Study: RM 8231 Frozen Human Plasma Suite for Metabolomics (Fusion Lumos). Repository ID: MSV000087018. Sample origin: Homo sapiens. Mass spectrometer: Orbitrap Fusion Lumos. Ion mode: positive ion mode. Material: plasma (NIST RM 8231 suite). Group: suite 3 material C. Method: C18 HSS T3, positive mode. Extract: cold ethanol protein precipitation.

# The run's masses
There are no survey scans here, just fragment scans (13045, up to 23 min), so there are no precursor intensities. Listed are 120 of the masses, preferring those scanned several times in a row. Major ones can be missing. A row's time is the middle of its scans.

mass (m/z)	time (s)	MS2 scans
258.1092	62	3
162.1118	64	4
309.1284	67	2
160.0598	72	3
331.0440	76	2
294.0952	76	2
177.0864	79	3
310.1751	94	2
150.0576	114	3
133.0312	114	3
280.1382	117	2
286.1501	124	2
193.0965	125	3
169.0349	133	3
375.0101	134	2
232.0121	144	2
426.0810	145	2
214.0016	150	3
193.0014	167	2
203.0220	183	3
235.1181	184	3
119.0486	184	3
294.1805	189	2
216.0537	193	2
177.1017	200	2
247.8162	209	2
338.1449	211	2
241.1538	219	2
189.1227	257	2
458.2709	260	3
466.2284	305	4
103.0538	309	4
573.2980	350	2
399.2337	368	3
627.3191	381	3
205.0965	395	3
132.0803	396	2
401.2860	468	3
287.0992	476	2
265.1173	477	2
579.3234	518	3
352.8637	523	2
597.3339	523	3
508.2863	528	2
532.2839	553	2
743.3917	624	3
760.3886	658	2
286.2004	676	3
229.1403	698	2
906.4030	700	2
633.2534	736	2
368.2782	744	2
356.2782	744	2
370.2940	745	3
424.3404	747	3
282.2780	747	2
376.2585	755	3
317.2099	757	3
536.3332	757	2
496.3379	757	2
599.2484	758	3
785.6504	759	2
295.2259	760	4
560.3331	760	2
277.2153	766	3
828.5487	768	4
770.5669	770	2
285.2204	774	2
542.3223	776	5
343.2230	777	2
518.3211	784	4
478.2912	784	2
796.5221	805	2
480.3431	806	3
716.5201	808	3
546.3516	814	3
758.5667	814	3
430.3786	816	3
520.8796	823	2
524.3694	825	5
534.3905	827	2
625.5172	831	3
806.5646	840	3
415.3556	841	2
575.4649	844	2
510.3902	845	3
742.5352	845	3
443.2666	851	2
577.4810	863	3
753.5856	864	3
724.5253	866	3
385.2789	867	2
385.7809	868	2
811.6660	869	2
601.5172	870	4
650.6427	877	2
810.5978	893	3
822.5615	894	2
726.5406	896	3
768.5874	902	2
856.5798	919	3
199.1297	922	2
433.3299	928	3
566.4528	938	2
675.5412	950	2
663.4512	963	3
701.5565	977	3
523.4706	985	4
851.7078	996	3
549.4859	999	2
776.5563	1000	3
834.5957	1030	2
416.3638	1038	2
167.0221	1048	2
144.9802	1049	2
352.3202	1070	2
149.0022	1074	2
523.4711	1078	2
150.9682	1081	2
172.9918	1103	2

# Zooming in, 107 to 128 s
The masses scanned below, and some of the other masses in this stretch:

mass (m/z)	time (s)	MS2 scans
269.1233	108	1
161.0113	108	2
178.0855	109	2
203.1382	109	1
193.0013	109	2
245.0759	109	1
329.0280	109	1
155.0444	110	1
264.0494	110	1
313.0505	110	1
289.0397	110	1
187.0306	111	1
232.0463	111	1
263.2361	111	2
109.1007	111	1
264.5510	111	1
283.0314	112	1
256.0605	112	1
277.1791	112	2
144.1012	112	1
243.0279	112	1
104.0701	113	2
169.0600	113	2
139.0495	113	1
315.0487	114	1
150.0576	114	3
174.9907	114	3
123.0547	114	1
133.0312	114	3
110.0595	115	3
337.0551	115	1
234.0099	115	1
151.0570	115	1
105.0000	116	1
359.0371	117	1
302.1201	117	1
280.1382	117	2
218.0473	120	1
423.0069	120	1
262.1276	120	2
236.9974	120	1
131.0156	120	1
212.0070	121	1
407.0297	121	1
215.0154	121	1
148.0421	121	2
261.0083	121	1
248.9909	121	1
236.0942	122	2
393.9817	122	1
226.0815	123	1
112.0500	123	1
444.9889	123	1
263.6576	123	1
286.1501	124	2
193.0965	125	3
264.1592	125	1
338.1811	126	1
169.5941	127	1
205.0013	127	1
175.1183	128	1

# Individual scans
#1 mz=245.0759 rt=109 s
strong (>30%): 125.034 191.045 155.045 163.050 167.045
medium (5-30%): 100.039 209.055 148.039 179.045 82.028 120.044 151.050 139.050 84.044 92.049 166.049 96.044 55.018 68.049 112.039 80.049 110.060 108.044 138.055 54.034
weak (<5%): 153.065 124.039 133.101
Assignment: Neutral formula C9H12N2O6 ([M+H]+); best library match Pseudouridine, SMILES c1(=O)[nH]c(=O)[nH]cc1C1OC(CO)C(O)C1O.
Peak formulas, by exact mass: m/z 191.045 C9H7N2O3+ loss of 3 H2O; m/z 179.045 C8H7N2O3+; m/z 167.045 C7H7N2O3+ loss of C2H6O3; m/z 166.049 C8H8NO3+ loss of CH5NO3; m/z 163.050 C8H7N2O2+; m/z 155.045 C6H7N2O3+ loss of C3H6O3; m/z 151.050 C7H7N2O2+ loss of C2H6O4; m/z 148.039 C8H6NO2+; m/z 139.050 C6H7N2O2+ loss of C3H6O4; m/z 138.055 C7H8NO2+ loss of C2H5NO4; m/z 125.034 C5H5N2O2+ loss of C4H8O4; m/z 124.039 C6H6NO2+ loss of C3H7NO4; m/z 120.044 C7H6NO+ loss of C2H7NO5; m/z 112.039 C5H6NO2+ loss of C4H7NO4; m/z 110.060 C6H8NO+ loss of C3H5NO5; m/z 108.044 C6H6NO+ loss of C3H7NO5; m/z 96.044 C5H6NO+ loss of C4H7NO5; m/z 92.049 C6H6N+ loss of C3H7NO6; m/z 84.044 C4H6NO+ loss of C5H7NO5; m/z 82.028 C4H4NO+ loss of C5H9NO5; m/z 80.049 C5H6N+ loss of C4H7NO6; m/z 68.049 C4H6N+ loss of C5H7NO6; m/z 55.018 C3H3O+ loss of C6H10N2O5; m/z 54.034 C3H4N+ loss of C6H9NO6

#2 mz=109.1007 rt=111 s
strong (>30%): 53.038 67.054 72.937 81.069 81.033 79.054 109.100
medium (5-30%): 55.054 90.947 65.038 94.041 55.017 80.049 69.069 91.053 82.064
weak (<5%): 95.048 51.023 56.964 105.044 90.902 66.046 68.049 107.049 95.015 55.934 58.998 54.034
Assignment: Composition C8H13+; not identified further.
Peak formulas, by exact mass: m/z 109.100 C8H13+ precursor; m/z 81.069 C6H9+ loss of C2H4; m/z 79.054 C6H7+ loss of C2H6; m/z 69.069 C5H9+ loss of C3H4; m/z 67.054 C5H7+ loss of C3H6; m/z 65.038 C5H5+ loss of C3H8; m/z 55.054 C4H7+ loss of C4H6; m/z 53.038 C4H5+ loss of C4H8; m/z 51.023 C4H3+ loss of C4H10

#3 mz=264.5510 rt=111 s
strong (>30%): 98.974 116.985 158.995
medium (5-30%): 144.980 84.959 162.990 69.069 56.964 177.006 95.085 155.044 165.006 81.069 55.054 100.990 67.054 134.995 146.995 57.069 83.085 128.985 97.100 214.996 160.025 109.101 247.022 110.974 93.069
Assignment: By mass alone: 57.069 C4H9+, 55.054 C4H7+.

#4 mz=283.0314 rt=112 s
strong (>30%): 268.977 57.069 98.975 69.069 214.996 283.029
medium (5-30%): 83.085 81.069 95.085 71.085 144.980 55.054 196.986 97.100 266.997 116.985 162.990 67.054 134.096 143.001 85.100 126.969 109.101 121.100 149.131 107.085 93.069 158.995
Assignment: Elutes with scan 1, and the two masses fit one molecule, C9H12N2O6, as [M+H]+ there and [M+K]+ here. So this ion is probably C9H12KN2O6+.
Peak formulas, by exact mass: m/z 283.029 C9H12KN2O6+ precursor; m/z 162.990 C5H4KN2O2+ loss of C4H8O4; m/z 158.995 C6H4KN2O+ loss of C3H8O5; m/z 143.001 C6H4KN2+ loss of C3H8O6; m/z 116.985 C4H2KN2+ loss of C5H10O6; m/z 107.085 C8H11+ loss of CHKN2O6; m/z 95.085 C7H11+ loss of C2HKN2O6; m/z 93.069 C7H9+ loss of C2H3KN2O6; m/z 83.085 C6H11+ loss of C3HKN2O6; m/z 81.069 C6H9+; m/z 71.085 C5H11+; m/z 69.069 C5H9+; m/z 67.054 C5H7+; m/z 57.069 C4H9+; m/z 55.054 C4H7+

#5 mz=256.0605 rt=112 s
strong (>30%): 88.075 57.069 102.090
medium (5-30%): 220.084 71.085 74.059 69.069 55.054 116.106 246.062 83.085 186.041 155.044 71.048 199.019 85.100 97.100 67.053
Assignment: Precursor loses HCl to 220.084. By mass alone: 102.090 C5H12NO+, 88.075 C4H10NO+, 74.059 C3H8NO+, 71.048 C4H7O+, 55.054 C4H7+. Formula candidates: C9H15NNaO4S+, score 0.12.

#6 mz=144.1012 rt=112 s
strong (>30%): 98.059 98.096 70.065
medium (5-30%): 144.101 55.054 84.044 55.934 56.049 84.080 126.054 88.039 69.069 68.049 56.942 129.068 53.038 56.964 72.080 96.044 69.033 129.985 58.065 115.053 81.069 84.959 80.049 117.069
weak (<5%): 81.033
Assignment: Composition C7H14NO2+; not identified further.
Peak formulas, by exact mass: m/z 144.101 C7H14NO2+ precursor; m/z 98.096 C6H12N+ loss of CH2O2; m/z 98.059 C5H8NO+ loss of C2H6O; m/z 96.044 C5H6NO+; m/z 88.039 C3H6NO2+ loss of C4H8; m/z 84.080 C5H10N+ loss of C2H4O2; m/z 84.044 C4H6NO+ loss of C3H8O; m/z 81.069 C6H9+ loss of CH5NO2; m/z 81.033 C5H5O+; m/z 80.049 C5H6N+; m/z 72.080 C4H10N+ loss of C3H4O2; m/z 70.065 C4H8N+ loss of C3H6O2; m/z 69.069 C5H9+ loss of C2H5NO2; m/z 69.033 C4H5O+ loss of C3H9NO; m/z 68.049 C4H6N+ loss of C3H8O2; m/z 58.065 C3H8N+ loss of C4H6O2; m/z 56.049 C3H6N+ loss of C4H8O2; m/z 55.054 C4H7+ loss of C3H7NO2; m/z 53.038 C4H5+ loss of C3H9NO2

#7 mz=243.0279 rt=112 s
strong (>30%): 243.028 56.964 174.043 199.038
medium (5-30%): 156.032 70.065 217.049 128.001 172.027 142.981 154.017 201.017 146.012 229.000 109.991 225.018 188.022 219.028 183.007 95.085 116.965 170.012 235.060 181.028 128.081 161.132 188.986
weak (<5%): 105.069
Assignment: Reads as calcium adduct ion (CaC7H11N2O5+).

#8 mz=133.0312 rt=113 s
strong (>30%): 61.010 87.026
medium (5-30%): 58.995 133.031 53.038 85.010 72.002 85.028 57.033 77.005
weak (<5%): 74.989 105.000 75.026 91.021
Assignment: C5H9O2S+; most likely C5H8O2S as [M+H]+. No structure assigned.
Chance of each structure for C5H8O2S [M+H]+: 0.42 3-methylsulfanyloxolan-2-one, CSC1CCOC1=O; 0.58 not listed
Peak formulas, by exact mass: m/z 133.031 C5H9O2S+ precursor; m/z 105.000 C3H5O2S+ loss of C2H4; m/z 87.026 C4H7S+ loss of CH2O2; m/z 85.028 C4H5O2+ loss of CH4S; m/z 85.010 C4H5S+ loss of CH4O2; m/z 77.005 C2H5OS+ loss of C3H4O; m/z 74.989 C2H3OS+ loss of C3H6O; m/z 61.010 C2H5S+ loss of C3H4O2; m/z 58.995 C2H3S+ loss of C3H6O2; m/z 57.033 C3H5O+ loss of C2H4OS; m/z 53.038 C4H5+ loss of CH4O2S

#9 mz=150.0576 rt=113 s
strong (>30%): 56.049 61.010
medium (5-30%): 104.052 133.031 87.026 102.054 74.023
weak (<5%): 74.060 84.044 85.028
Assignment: [M+H]+, C5H11NO2S, CSCCC(N)C(=O)O, Methionine [level 2].
Peak formulas, by exact mass: m/z 133.031 C5H9O2S+ loss of NH3; m/z 104.052 C4H10NS+ loss of CH2O2; m/z 102.054 C4H8NO2+ loss of CH4S; m/z 87.026 C4H7S+ loss of CH5NO2; m/z 85.028 C4H5O2+; m/z 84.044 C4H6NO+; m/z 74.060 C3H8NO+ loss of C2H4OS; m/z 74.023 C2H4NO2+ loss of C3H8S; m/z 61.010 C2H5S+ loss of C3H7NO2; m/z 56.049 C3H6N+ loss of C2H6O2S

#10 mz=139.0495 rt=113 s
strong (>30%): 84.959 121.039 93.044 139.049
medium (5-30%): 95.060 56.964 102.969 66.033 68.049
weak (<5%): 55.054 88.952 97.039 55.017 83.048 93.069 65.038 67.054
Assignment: Composition C6H7N2O2+; not identified further.
Peak formulas, by exact mass: m/z 139.049 C6H7N2O2+ precursor; m/z 121.039 C6H5N2O+ loss of H2O; m/z 95.060 C5H7N2+ loss of CO2; m/z 93.044 C5H5N2+ loss of CH2O2; m/z 68.049 C4H6N+ loss of C2HNO2; m/z 66.033 C4H4N+ loss of C2H3NO2; m/z 55.054 C4H7+ loss of C2N2O2

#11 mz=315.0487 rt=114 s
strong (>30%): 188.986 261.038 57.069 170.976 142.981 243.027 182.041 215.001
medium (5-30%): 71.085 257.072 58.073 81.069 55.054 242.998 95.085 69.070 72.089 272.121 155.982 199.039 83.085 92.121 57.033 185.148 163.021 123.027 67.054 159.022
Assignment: By mass alone: 95.085 C7H11+, 83.085 C6H11+, 81.069 C6H9+, 71.085 C5H11+, 69.070 C5H9+, 67.054 C5H7+, 57.069 C4H9+, 57.033 C3H5O+, 55.054 C4H7+.

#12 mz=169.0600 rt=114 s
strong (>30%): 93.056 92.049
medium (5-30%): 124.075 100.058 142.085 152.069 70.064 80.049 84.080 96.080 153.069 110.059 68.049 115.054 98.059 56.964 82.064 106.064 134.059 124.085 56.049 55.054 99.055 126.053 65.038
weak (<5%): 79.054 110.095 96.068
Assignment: C7H9N2O3+; most likely C7H8N2O3 as [M+H]+. No structure assigned.
Peak formulas, by exact mass: m/z 126.053 C6H8NO2+ loss of HNCO; m/z 110.059 C6H8NO+ loss of CHNO2; m/z 99.055 C4H7N2O+ loss of C3H2O2; m/z 98.059 C5H8NO+ loss of C2HNO2; m/z 93.056 C6H7N+•; m/z 92.049 C6H6N+ loss of CH3NO3; m/z 82.064 C5H8N+ loss of C2HNO3; m/z 80.049 C5H6N+ loss of C2H3NO3; m/z 79.054 C6H7+ loss of CH2N2O3; m/z 70.064 C4H8N+ loss of C3HNO3; m/z 68.049 C4H6N+ loss of C3H3NO3; m/z 65.038 C5H5+ loss of C2H4N2O3; m/z 56.049 C3H6N+ loss of C4H3NO3; m/z 55.054 C4H7+ loss of C3H2N2O3

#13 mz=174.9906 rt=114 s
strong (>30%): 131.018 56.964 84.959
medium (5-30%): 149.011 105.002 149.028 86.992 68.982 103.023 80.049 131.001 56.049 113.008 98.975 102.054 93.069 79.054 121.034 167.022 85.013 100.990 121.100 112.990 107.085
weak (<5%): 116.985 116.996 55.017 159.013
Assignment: Reads as calcium adduct ion (CaC4H7O5+). This scan alone may not settle the call.

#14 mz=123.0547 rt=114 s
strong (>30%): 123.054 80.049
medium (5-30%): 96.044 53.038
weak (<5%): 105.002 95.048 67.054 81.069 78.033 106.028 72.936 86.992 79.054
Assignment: Putatively Nicotinamide (C6H6N2O, [M+H]+): NC(=O)c1cccnc1.
Peak formulas, by exact mass: m/z 123.054 C6H7N2O+ precursor; m/z 106.028 C6H4NO+ loss of NH3; m/z 96.044 C5H6NO+ loss of HCN; m/z 80.049 C5H6N+ loss of HNCO; m/z 78.033 C5H4N+ loss of CH3NO; m/z 53.038 C4H5+ loss of C2H2N2O

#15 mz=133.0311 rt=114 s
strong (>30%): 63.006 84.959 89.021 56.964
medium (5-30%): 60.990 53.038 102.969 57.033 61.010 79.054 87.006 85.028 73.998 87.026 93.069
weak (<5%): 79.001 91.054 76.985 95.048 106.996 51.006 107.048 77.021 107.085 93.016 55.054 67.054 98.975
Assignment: Comes out with scan 9, and the two masses fit one molecule, C5H11NO2S, as [M+H]+ there and [M+H-NH3]+ here. So this ion is probably C5H9O2S+.

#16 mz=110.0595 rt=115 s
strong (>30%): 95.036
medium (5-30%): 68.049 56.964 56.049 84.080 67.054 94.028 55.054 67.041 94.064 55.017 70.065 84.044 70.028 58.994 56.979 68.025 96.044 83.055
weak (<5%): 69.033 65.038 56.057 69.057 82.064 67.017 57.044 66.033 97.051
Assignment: Composition C6H8NO+; not identified further. Possibly formed in the source.
Peak formulas, by exact mass: m/z 96.044 C5H6NO+ loss of CH2; m/z 95.036 C5H5NO+•; m/z 94.028 C5H4NO+ loss of CH4; m/z 84.044 C4H6NO+ loss of C2H2; m/z 70.028 C3H4NO+ loss of C3H4; m/z 69.033 C4H5O+ loss of C2H3N; m/z 68.049 C4H6N+ loss of C2H2O; m/z 67.054 C5H7+ loss of HNCO; m/z 65.038 C5H5+ loss of CH3NO; m/z 56.049 C3H6N+ loss of C3H2O; m/z 55.054 C4H7+ loss of C2HNO; m/z 55.017 C3H3O+ loss of C3H5N

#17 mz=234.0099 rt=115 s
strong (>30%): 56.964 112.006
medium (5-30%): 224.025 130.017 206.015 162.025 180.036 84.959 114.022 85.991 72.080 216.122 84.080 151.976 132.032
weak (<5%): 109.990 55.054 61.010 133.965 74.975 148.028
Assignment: Reads as calcium adduct ion (CaC6H12NO4S+).

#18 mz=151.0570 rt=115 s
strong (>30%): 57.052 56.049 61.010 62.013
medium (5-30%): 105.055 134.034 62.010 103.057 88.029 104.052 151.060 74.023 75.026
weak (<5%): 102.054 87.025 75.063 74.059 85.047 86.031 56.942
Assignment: By mass alone: 74.023 C2H4NO2+, 56.049 C3H6N+.

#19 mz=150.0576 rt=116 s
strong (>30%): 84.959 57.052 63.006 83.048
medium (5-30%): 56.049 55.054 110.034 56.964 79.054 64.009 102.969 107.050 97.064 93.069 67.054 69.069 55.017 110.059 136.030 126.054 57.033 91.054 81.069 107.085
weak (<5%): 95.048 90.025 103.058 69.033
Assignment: Ion formula probably C5H12NO2S+. This scan alone may not settle the call. Much of the strong signal is not assigned to this ion.

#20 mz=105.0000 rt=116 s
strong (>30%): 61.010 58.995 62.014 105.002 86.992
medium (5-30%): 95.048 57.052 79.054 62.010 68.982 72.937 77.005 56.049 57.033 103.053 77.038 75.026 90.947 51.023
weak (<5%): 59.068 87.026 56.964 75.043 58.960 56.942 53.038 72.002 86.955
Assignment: Precursor loses CO to 77.005, CO2 to 61.010, CH2O2 to 58.995. By mass alone: 57.033 C3H5O+.

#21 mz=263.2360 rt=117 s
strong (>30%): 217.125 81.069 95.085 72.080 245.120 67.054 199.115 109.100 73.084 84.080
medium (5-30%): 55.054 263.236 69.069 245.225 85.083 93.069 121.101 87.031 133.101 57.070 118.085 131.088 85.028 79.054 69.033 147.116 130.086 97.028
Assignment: Precursor loses H2O to 245.225. By mass alone: 147.116 C11H15+, 133.101 C10H13+, 121.101 C9H13+, 109.100 C8H13+, 95.085 C7H11+, 93.069 C7H9+, 81.069 C6H9+, 79.054 C6H7+, 69.069 C5H9+, 69.033 C4H5O+, 67.054 C5H7+, 57.070 C4H9+, 55.054 C4H7+.

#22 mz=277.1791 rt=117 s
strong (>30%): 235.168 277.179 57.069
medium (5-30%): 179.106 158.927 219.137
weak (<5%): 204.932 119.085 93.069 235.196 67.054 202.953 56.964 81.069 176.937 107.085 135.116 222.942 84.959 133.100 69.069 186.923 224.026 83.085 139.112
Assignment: C17H25O3+; most likely C17H24O3 as [M+H]+. No structure assigned.
Chance of each structure for C17H24O3 [M+H]+: 0.28 (2,6-ditert-butyl-4-formylphenyl) acetate, CC(=O)Oc1c(C(C)(C)C)cc(C=O)cc1C(C)(C)C; 0.05 (2,4-ditert-butyl-6-formylphenyl) acetate, CC(=O)Oc1c(C=O)cc(C(C)(C)C)cc1C(C)(C)C; 0.03 (3,6-ditert-butyl-2-formylphenyl) acetate, CC(=O)Oc1c(C(C)(C)C)ccc(C(C)(C)C)c1C=O; 0.03 CC(=O)OC=C1C=C(C(C)(C)C)C(=O)C(C(C)(C)C)=C1; 0.61 not listed
Peak formulas, by exact mass: m/z 277.179 C17H25O3+ precursor; m/z 235.168 C15H23O2+ loss of C2H2O; m/z 219.137 C14H19O2+ loss of C3H6O; m/z 179.106 C11H15O2+ loss of C6H10O; m/z 57.069 C4H9+

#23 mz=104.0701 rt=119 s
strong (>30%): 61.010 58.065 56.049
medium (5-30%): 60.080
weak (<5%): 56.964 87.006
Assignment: C4H10NO2+; most likely C4H9NO2 as [M+H]+. No structure assigned. Likely class: Carboxylic acids and derivatives.
Chance of each structure for C4H9NO2 [M+H]+: 0.10 2-aminobutyric acid, CCC(N)C(=O)O; 0.03 N-Ethylglycine, CCNCC(=O)O; 0.03 Dimethylglycine, CN(C)CC(=O)O; 0.84 not listed
Peak formulas, by exact mass: m/z 60.080 C3H10N+ loss of CO2; m/z 58.065 C3H8N+ loss of CH2O2; m/z 56.049 C3H6N+ loss of CH4O2

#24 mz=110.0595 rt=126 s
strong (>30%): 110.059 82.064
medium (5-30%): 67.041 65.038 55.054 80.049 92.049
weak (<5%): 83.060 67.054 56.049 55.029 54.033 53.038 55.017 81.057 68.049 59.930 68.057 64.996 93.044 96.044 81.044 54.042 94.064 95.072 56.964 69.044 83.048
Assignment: Composition C6H8NO+; not identified further. Possibly formed in the source.
Peak formulas, by exact mass: m/z 110.059 C6H8NO+ precursor; m/z 96.044 C5H6NO+ loss of CH2; m/z 92.049 C6H6N+ loss of H2O; m/z 82.064 C5H8N+ loss of CO; m/z 80.049 C5H6N+ loss of CH2O; m/z 68.049 C4H6N+ loss of C2H2O; m/z 67.054 C5H7+ loss of HNCO; m/z 65.038 C5H5+ loss of CH3NO; m/z 56.049 C3H6N+ loss of C3H2O; m/z 55.054 C4H7+ loss of C2HNO; m/z 55.017 C3H3O+ loss of C3H5N; m/z 54.033 C3H4N+ loss of C3H4O; m/z 53.038 C4H5+ loss of C2H3NO

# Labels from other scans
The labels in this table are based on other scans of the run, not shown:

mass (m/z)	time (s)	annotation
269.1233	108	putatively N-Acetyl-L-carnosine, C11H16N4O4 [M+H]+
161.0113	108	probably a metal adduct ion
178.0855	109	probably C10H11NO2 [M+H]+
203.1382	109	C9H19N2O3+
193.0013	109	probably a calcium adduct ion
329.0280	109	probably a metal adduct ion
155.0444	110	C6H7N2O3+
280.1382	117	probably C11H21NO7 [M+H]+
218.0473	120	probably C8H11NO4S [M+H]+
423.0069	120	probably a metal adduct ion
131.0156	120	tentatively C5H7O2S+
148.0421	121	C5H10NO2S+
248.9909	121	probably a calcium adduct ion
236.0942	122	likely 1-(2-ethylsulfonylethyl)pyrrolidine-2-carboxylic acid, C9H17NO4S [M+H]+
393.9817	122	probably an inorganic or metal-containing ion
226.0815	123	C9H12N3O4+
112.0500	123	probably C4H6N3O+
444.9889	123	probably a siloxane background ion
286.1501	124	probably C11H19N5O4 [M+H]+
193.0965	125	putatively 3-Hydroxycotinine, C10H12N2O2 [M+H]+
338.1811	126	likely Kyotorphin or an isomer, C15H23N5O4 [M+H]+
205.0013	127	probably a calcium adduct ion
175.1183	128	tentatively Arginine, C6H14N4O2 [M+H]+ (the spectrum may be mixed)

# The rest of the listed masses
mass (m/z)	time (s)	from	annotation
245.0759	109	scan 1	putatively Pseudouridine, C9H12N2O6 [M+H]+
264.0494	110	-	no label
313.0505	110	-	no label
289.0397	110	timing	probably [M+2Na-H]+ of the molecule that gives 245.0759 (putatively Pseudouridine)
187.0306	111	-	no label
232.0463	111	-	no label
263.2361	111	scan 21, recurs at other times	no label (perhaps background, or a peak's tail)
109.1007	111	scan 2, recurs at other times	C8H13+ (perhaps background, or a peak's tail)
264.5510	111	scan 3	no label
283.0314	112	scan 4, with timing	probably [M+K]+ of the molecule that gives 245.0759 (putatively Pseudouridine)
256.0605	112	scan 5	no label
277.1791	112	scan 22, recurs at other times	probably C17H24O3 [M+H]+ (perhaps background, or a peak's tail)
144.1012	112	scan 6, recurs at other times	C7H14NO2+ (perhaps background, or a peak's tail)
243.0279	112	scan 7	probably a calcium adduct ion
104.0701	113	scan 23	probably C4H9NO2 [M+H]+
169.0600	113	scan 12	probably C7H8N2O3 [M+H]+
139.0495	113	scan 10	C6H7N2O2+
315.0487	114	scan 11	no label
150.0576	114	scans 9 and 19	putatively Methionine, C5H11NO2S [M+H]+
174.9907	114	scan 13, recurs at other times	probably a calcium adduct ion (perhaps background, or a peak's tail)
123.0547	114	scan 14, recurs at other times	putatively Nicotinamide, C6H6N2O [M+H]+ (perhaps background, or a peak's tail)
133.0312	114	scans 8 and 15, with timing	probably [M+H-NH3]+ of the molecule that gives 150.0576 (putatively Methionine)
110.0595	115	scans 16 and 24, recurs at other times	C6H8NO+ (perhaps background, or a peak's tail)
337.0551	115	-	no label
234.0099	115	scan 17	probably a calcium adduct ion
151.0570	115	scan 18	no label
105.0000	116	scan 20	no label
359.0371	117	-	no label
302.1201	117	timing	probably [M+Na]+ of the molecule that gives 280.1382 (C11H21NO7)
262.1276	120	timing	probably [M+H-H2O]+ of the molecule that gives 280.1382 (C11H21NO7)
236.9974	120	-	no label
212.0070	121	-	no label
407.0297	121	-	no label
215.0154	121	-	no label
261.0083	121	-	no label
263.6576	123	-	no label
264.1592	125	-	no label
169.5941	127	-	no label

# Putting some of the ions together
- At 109 s, 3 masses probably come from one molecule, putatively Pseudouridine (C9H12N2O6): 245.0759 [M+H]+, 283.0314 [M+K]+ and 289.0397 [M+2Na-H]+.
- At 114 s, 2 masses probably come from one molecule, putatively Methionine (C5H11NO2S): 150.0576 [M+H]+ and 133.0312 [M+H-NH3]+.
- At 117 s, 3 masses probably come from one molecule, C11H21NO7: 280.1382 [M+H]+, 302.1201 [M+Na]+ and 262.1276 [M+H-H2O]+.